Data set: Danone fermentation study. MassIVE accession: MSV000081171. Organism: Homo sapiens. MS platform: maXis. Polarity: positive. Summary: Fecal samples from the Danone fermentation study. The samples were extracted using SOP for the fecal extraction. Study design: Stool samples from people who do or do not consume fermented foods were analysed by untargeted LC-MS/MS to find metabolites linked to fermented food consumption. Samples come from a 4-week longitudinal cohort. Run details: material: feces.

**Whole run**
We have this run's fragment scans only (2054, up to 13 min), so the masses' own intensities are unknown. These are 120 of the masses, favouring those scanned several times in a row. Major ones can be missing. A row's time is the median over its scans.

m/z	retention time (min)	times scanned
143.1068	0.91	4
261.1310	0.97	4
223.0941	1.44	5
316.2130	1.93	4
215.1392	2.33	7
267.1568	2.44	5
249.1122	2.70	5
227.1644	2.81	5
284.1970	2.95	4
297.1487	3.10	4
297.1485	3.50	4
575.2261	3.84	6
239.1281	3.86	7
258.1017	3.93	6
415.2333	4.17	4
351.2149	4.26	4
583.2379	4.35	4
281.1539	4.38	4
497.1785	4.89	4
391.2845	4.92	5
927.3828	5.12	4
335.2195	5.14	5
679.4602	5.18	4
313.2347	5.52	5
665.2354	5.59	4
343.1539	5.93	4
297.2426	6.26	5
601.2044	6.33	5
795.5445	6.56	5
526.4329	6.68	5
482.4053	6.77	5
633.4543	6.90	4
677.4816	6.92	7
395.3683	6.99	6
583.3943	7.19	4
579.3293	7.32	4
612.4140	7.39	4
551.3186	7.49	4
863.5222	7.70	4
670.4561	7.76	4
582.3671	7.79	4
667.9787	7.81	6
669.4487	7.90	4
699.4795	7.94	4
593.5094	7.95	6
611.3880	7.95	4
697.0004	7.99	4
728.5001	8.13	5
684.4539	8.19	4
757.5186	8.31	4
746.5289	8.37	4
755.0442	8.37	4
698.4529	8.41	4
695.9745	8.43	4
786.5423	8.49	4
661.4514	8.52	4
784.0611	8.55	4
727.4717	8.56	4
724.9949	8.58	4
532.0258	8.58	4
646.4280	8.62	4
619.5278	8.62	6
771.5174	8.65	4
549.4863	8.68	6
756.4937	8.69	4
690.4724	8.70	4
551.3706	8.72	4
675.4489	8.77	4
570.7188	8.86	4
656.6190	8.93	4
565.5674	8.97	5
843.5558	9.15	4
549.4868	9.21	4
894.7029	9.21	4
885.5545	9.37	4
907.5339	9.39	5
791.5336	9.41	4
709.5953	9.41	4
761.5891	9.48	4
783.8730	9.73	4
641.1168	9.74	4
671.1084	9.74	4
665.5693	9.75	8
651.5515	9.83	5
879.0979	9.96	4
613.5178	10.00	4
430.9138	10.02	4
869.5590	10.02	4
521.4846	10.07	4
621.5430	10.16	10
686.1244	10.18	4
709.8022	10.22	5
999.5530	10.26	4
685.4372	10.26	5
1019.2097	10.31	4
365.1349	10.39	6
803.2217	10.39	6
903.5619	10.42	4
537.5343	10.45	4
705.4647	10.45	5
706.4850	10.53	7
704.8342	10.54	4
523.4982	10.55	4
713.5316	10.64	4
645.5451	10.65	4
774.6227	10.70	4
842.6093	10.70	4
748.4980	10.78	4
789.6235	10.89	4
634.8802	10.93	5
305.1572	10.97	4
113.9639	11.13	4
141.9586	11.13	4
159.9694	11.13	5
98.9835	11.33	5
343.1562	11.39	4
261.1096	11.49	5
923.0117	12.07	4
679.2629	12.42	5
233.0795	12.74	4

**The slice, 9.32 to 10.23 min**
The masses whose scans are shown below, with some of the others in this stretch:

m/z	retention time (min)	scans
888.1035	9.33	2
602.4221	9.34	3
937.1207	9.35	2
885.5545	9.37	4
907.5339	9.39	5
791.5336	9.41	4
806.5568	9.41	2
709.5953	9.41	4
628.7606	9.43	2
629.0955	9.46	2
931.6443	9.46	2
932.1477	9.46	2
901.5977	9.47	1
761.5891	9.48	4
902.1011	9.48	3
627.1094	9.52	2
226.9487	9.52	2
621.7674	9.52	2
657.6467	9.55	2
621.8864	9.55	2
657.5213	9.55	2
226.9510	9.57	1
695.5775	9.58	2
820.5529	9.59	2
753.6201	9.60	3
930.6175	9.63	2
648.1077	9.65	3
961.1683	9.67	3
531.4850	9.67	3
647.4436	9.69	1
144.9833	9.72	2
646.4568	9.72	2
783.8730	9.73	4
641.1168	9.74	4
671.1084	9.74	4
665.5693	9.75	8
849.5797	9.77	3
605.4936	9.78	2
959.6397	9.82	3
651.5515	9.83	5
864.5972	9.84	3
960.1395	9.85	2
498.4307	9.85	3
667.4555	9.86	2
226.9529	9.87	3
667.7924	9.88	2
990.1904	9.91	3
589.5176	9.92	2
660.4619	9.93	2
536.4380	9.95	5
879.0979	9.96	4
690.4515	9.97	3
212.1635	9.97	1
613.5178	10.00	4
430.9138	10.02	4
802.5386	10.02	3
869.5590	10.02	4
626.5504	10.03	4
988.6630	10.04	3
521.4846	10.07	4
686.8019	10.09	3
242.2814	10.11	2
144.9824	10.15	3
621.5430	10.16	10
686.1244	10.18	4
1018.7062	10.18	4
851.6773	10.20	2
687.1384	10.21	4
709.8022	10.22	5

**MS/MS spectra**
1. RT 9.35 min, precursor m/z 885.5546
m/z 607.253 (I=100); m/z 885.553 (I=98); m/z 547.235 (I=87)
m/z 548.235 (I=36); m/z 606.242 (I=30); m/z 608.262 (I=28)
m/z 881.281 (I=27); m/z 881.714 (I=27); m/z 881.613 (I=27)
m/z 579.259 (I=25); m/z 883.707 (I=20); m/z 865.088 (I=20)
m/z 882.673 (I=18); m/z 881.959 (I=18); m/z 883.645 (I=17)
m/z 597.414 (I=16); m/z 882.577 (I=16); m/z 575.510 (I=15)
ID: Fragment formulas: 607.253 C35H35N4O6+, 547.235 C33H31N4O4+. Ion C55H73N4O6+, likely [M+H]+ of C55H72N4O6; structure open.

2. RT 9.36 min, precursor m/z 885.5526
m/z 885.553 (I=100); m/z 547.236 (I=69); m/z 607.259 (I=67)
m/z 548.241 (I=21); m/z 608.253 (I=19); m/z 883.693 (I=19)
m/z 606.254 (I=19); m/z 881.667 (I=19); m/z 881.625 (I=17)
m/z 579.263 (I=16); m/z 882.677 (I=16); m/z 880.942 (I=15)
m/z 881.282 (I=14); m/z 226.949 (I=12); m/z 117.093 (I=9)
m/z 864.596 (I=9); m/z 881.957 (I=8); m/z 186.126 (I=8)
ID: Ion C55H73N4O6+, likely [M+H]+ of C55H72N4O6; structure open.

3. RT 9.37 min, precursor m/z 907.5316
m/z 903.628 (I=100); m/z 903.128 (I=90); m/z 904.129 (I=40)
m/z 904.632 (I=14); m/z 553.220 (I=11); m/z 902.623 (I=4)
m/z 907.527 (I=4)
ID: Appears at about the same time as scan 1, and together they fit one molecule, C55H72N4O6, as [M+H]+ there and [M+Na]+ here. That would make the ion C55H72N4NaO6+.

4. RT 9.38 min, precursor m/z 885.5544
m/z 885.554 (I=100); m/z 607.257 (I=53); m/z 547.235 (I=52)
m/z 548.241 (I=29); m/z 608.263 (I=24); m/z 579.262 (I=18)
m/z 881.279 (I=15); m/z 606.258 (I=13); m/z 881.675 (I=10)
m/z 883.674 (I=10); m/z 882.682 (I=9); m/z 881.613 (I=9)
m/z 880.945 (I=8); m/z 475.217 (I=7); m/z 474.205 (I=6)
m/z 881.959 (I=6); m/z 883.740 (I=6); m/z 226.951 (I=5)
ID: Ion C55H73N4O6+, likely [M+H]+ of C55H72N4O6; structure open. (p = 0.75). Likely class: Tetrapyrroles and derivatives.
Chance of each structure for C55H72N4O6 [M+H]+: Pheophytin-b, C=Cc1c(C)c2cc3nc(c4c5[nH]c(cc6nc(cc1[nH]2)C(C=O)=C6CC)c(C)c5C(=O)C4C(=O)OC)C(CCC(=O)OCC=C(C)CCCC(C)CCCC(C)CCCC(C)C)C3C: 20%; C=CC1=C(C)c2cc3[nH]c(c4c5nc(cc6[nH]c(cc1n2)c(C=O)c6CC)C(C)=C5C(=O)C4C(=O)OC)C(CCC(=O)OCC=C(C)CCCC(C)CCCC(C)CCCC(C)C)C3C: 7%; CCC1=C(C)c2cc3[nH]c(cc4nc(c5c6[nH]c(cc1n2)c(C)c6C(O)=C5C(=O)OC)C(CCC(=O)OCC=C(C)CCCC(C)CCCC(C)CCCC(C)C)=C4C)c(C)c3C(C)=O: 4%; other: 69%

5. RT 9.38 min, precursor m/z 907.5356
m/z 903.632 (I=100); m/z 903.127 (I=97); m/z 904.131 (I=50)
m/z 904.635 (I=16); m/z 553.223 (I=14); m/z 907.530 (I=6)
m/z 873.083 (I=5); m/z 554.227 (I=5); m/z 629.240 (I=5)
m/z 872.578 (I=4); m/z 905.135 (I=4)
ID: Appears at about the same time as scan 1, and the two masses fit one molecule, C55H72N4O6, as [M+H]+ there and [M+Na]+ here. That would make the ion C55H72N4NaO6+.

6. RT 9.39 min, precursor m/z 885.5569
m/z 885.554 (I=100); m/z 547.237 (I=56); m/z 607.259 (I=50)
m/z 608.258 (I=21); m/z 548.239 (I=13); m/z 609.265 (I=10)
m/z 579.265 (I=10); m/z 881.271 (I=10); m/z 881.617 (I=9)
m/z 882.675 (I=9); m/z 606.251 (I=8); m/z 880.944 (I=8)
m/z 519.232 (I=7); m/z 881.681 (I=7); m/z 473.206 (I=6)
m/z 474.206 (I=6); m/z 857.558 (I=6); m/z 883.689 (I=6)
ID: Losses from the precursor: CO to 857.558. Tentative composition C55H73N4O6+. This scan alone may not settle the call.

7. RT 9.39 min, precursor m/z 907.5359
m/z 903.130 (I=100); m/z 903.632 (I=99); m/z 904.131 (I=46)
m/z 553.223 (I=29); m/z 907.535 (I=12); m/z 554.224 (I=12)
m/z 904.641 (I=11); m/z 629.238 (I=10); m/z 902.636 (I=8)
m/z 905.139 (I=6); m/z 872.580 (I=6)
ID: Appears at about the same time as scan 1, and the two masses fit one molecule, C55H72N4O6, as [M+H]+ there and [M+Na]+ here. That would make the ion C55H72N4NaO6+.

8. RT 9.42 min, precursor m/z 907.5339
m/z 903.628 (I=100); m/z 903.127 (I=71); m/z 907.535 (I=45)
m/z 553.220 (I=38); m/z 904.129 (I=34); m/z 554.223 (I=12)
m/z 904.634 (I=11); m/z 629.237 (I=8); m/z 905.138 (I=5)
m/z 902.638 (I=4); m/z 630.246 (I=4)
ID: Comes out with scan 1, and the two masses fit one molecule, C55H72N4O6, as [M+H]+ there and [M+Na]+ here. That would make the ion C55H72N4NaO6+.

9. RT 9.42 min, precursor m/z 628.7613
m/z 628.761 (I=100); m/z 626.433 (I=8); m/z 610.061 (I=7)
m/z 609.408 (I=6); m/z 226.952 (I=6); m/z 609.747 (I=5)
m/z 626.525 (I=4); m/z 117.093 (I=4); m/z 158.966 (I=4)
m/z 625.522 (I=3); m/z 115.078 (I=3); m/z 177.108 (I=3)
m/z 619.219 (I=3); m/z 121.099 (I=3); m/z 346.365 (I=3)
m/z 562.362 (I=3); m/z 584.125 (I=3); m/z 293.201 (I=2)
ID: Likely inorganic or metal-containing ion. This scan alone may not settle the call. (p = 0.75)

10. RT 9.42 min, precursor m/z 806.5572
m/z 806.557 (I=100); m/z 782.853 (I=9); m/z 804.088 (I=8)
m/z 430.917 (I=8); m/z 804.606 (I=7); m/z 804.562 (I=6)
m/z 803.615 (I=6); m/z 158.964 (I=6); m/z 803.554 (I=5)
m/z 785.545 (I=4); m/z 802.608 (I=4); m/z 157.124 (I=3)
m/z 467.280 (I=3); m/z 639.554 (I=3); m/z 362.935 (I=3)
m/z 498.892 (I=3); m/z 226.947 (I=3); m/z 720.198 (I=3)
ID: No confident match or formula.

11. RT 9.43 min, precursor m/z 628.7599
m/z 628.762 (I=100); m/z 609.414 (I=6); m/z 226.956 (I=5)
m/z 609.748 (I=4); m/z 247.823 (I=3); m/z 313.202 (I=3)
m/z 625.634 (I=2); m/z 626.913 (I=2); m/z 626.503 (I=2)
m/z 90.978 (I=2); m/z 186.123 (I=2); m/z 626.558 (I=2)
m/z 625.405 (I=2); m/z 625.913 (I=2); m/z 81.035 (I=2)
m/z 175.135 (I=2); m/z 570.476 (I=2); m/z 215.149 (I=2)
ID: Likely inorganic or metal-containing ion. This scan alone may not settle the call. (p = 0.57)

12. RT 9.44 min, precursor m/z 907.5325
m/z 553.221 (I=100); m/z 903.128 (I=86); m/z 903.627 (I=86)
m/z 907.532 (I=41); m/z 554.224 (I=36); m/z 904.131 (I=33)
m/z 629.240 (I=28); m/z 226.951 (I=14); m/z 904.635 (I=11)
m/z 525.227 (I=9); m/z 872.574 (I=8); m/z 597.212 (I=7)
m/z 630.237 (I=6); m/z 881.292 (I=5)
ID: Appears at about the same time as scan 1, and together they fit one molecule, C55H72N4O6, as [M+H]+ there and [M+Na]+ here. So this ion is probably C55H72N4NaO6+.

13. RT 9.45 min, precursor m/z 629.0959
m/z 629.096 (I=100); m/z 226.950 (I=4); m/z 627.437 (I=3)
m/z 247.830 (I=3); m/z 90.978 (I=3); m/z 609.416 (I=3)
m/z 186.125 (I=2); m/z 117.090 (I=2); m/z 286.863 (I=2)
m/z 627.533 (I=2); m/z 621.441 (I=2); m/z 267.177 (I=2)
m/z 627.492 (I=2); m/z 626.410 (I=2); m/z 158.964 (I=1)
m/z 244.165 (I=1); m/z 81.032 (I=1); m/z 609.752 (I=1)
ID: Likely inorganic or metal-containing ion. This scan alone may not settle the call. (p = 0.76)

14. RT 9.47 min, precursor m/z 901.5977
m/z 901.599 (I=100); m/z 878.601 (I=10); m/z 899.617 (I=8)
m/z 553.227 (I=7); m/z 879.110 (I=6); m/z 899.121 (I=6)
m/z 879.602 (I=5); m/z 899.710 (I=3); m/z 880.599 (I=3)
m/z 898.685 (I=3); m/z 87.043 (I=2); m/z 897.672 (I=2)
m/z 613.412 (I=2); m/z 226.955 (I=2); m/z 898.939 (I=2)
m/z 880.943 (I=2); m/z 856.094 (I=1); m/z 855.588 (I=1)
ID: Losses from the precursor: CH2O2 to 855.588. Small ions: 87.043 C4H7O2+.

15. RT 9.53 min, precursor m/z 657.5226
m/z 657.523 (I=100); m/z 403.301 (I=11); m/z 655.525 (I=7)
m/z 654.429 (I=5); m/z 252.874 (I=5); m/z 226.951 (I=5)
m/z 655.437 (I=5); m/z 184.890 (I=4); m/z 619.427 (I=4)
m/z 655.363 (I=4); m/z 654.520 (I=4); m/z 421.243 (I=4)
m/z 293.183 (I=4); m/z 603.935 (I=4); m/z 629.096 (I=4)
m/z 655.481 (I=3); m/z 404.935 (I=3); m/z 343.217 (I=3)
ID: No confident match or formula.

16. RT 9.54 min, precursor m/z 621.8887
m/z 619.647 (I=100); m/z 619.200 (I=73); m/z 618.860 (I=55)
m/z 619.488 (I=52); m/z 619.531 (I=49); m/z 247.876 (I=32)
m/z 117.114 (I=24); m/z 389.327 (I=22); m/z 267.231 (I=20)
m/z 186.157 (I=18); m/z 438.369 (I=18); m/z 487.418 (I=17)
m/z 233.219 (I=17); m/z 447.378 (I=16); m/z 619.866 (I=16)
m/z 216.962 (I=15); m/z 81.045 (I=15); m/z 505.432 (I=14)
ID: Small ions: 117.114 C4H13N4+, 81.045 C4H5N2+.

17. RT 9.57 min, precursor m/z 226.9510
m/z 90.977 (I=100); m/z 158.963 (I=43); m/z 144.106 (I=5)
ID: Likely salt cluster ion. (p = 0.97)

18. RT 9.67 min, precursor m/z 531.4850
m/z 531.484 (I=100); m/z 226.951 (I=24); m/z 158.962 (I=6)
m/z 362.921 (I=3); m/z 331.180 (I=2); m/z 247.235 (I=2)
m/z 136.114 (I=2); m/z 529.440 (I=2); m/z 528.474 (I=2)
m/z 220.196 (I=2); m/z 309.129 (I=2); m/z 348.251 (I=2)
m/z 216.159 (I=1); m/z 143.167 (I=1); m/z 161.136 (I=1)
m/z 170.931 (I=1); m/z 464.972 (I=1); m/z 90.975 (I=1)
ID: The ion is C32H64N2NaO2+. Another ion of the same compound would help confirm this.

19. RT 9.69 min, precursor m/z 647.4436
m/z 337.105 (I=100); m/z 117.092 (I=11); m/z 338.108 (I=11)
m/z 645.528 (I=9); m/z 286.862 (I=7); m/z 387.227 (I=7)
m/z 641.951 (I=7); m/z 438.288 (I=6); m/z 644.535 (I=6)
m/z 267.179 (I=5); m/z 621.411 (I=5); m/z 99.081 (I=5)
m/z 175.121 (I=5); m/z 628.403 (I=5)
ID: Small ions: 117.092 C6H13O2+, 99.081 C6H11O+.

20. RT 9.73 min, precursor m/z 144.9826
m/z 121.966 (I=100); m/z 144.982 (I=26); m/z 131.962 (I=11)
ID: Likely inorganic or metal-containing ion. (p = 0.80)

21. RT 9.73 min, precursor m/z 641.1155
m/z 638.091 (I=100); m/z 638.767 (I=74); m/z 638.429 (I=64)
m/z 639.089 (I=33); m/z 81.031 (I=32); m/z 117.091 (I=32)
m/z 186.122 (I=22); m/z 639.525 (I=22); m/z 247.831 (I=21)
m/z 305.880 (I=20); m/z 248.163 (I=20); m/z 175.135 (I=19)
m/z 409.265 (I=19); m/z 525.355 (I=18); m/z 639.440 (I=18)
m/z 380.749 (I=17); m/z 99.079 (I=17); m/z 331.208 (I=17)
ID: Tentative composition C30H25O16+. This scan alone may not settle the call. Some main peaks are unassigned, so the spectrum may be mixed.

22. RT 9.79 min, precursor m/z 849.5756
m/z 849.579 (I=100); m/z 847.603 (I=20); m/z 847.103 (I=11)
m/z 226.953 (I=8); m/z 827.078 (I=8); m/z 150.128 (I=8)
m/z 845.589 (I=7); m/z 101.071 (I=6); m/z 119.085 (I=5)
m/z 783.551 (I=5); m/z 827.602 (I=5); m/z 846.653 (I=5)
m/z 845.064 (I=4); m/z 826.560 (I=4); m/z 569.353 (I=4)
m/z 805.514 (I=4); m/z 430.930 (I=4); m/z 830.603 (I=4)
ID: Small ions: 150.128 C10H16N+, 119.085 C9H11+, 101.071 C4H9N2O+.

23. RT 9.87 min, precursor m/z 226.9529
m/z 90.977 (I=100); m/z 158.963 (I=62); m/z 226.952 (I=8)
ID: Likely salt cluster ion. (p = 0.97)

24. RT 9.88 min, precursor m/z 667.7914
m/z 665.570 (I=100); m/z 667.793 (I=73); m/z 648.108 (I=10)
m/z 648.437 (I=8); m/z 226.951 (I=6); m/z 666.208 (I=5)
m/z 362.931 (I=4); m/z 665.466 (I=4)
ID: Likely inorganic or metal-containing ion. (p = 0.80)

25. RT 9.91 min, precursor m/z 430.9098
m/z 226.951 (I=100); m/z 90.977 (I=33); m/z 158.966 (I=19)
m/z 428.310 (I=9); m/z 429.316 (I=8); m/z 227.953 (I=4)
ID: Likely salt cluster ion. (p = 0.80)

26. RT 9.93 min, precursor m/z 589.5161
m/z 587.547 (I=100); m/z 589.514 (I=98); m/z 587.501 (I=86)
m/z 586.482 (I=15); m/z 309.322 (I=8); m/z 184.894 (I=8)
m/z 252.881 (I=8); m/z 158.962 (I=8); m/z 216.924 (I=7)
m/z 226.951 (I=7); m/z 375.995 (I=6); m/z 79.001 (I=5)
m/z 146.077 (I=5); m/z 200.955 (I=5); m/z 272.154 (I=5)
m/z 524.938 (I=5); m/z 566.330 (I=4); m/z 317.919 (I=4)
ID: Tentative composition C36H70NaO4+. Another ion of the same compound would help confirm this.

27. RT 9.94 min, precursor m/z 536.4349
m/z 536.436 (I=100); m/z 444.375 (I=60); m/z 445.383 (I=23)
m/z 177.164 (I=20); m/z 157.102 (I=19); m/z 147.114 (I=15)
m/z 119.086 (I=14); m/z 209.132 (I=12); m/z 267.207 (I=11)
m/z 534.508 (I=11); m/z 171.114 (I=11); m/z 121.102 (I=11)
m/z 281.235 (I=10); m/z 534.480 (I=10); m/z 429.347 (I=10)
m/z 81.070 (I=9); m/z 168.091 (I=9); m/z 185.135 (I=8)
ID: Small ions: 121.102 C9H13+, 119.086 C9H11+, 81.070 C6H9+.

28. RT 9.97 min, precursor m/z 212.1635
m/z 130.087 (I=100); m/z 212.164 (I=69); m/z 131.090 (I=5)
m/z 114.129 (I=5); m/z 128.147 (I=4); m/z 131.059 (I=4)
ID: Ion C12H22NO2+, likely [M+H]+ of C12H21NO2; structure open. This scan alone may not settle the call. (p = 0.74).
Chance of each structure for C12H21NO2 [M+H]+: 1-(cyclohexylamino)cyclopentane-1-carboxylic acid, O=C(O)C1(NC2CCCCC2)CCCC1: 12%; cyclohexyl piperidine-2-carboxylate, O=C(OC1CCCCC1)C1CCCCN1: 3%; cyclohexyl piperidine-1-carboxylate, O=C(OC1CCCCC1)N1CCCCC1: 3%; other: 82%

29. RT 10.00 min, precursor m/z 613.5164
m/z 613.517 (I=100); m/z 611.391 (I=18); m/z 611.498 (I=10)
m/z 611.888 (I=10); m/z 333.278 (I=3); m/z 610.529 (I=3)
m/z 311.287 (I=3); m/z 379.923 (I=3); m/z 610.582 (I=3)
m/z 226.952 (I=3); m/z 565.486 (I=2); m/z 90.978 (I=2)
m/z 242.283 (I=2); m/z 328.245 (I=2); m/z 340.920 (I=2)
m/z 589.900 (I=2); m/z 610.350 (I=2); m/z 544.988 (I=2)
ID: Tentative composition C40H69O4+. This scan alone may not settle the call.

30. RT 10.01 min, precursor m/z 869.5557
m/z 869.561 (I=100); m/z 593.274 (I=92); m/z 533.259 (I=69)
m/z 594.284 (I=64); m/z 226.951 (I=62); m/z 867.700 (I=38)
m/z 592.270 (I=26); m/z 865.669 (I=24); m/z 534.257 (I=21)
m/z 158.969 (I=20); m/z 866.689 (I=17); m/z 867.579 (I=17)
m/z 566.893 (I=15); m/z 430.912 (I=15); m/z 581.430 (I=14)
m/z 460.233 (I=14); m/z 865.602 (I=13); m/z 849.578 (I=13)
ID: Tentative composition C55H73N4O5+.

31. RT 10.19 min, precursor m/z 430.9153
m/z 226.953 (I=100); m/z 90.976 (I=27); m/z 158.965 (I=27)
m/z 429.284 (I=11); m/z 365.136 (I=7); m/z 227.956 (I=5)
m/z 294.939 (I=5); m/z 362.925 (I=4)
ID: Likely salt cluster ion. (p = 0.80)

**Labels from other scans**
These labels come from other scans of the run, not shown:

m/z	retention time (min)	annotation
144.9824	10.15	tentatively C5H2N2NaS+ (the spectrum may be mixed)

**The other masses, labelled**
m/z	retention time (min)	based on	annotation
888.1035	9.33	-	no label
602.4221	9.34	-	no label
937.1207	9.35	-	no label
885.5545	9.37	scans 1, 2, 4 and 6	probably C55H72N4O6 [M+H]+
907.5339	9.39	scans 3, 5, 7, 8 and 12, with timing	probably [M+Na]+ of the molecule that gives 885.5545 (C55H72N4O6)
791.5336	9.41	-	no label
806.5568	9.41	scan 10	no label
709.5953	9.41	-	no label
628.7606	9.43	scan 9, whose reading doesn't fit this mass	no label
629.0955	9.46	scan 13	probably an inorganic or metal-containing ion
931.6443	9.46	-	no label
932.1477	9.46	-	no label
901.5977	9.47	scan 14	no label
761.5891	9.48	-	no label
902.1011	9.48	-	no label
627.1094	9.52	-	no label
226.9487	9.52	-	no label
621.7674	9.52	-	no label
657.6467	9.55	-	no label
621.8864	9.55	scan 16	no label
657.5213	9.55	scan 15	no label
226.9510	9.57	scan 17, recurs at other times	probably a salt cluster ion (perhaps background, or a peak's tail)
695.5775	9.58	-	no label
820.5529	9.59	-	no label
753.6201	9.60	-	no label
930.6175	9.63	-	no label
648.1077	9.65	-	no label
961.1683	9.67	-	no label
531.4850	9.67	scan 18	probably C32H64N2NaO2+
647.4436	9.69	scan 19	no label
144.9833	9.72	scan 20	probably an inorganic or metal-containing ion
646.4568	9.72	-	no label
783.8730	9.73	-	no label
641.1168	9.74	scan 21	tentatively C30H25O16+ (the spectrum may be mixed)
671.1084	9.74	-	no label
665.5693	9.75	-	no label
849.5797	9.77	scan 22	no label
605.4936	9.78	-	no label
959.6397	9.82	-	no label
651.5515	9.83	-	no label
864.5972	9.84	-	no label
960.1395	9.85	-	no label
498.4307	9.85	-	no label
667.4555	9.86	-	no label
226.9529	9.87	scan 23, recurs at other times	probably a salt cluster ion (perhaps background, or a peak's tail)
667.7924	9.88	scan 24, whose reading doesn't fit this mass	no label
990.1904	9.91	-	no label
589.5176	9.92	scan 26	tentatively C36H70NaO4+
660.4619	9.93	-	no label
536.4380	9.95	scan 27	no label
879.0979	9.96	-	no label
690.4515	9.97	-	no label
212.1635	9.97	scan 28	probably C12H21NO2 [M+H]+
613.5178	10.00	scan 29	tentatively C40H69O4+
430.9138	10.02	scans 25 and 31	probably a salt cluster ion
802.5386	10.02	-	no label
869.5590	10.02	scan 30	tentatively C55H73N4O5+
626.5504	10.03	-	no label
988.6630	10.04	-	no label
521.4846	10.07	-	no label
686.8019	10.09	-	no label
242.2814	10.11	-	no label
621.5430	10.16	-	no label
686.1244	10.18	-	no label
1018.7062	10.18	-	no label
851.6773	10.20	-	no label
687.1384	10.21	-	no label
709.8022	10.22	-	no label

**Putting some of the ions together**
- At 9.37 min, 2 masses probably come from one molecule, C55H72N4O6: 885.5545 [M+H]+ and 907.5339 [M+Na]+.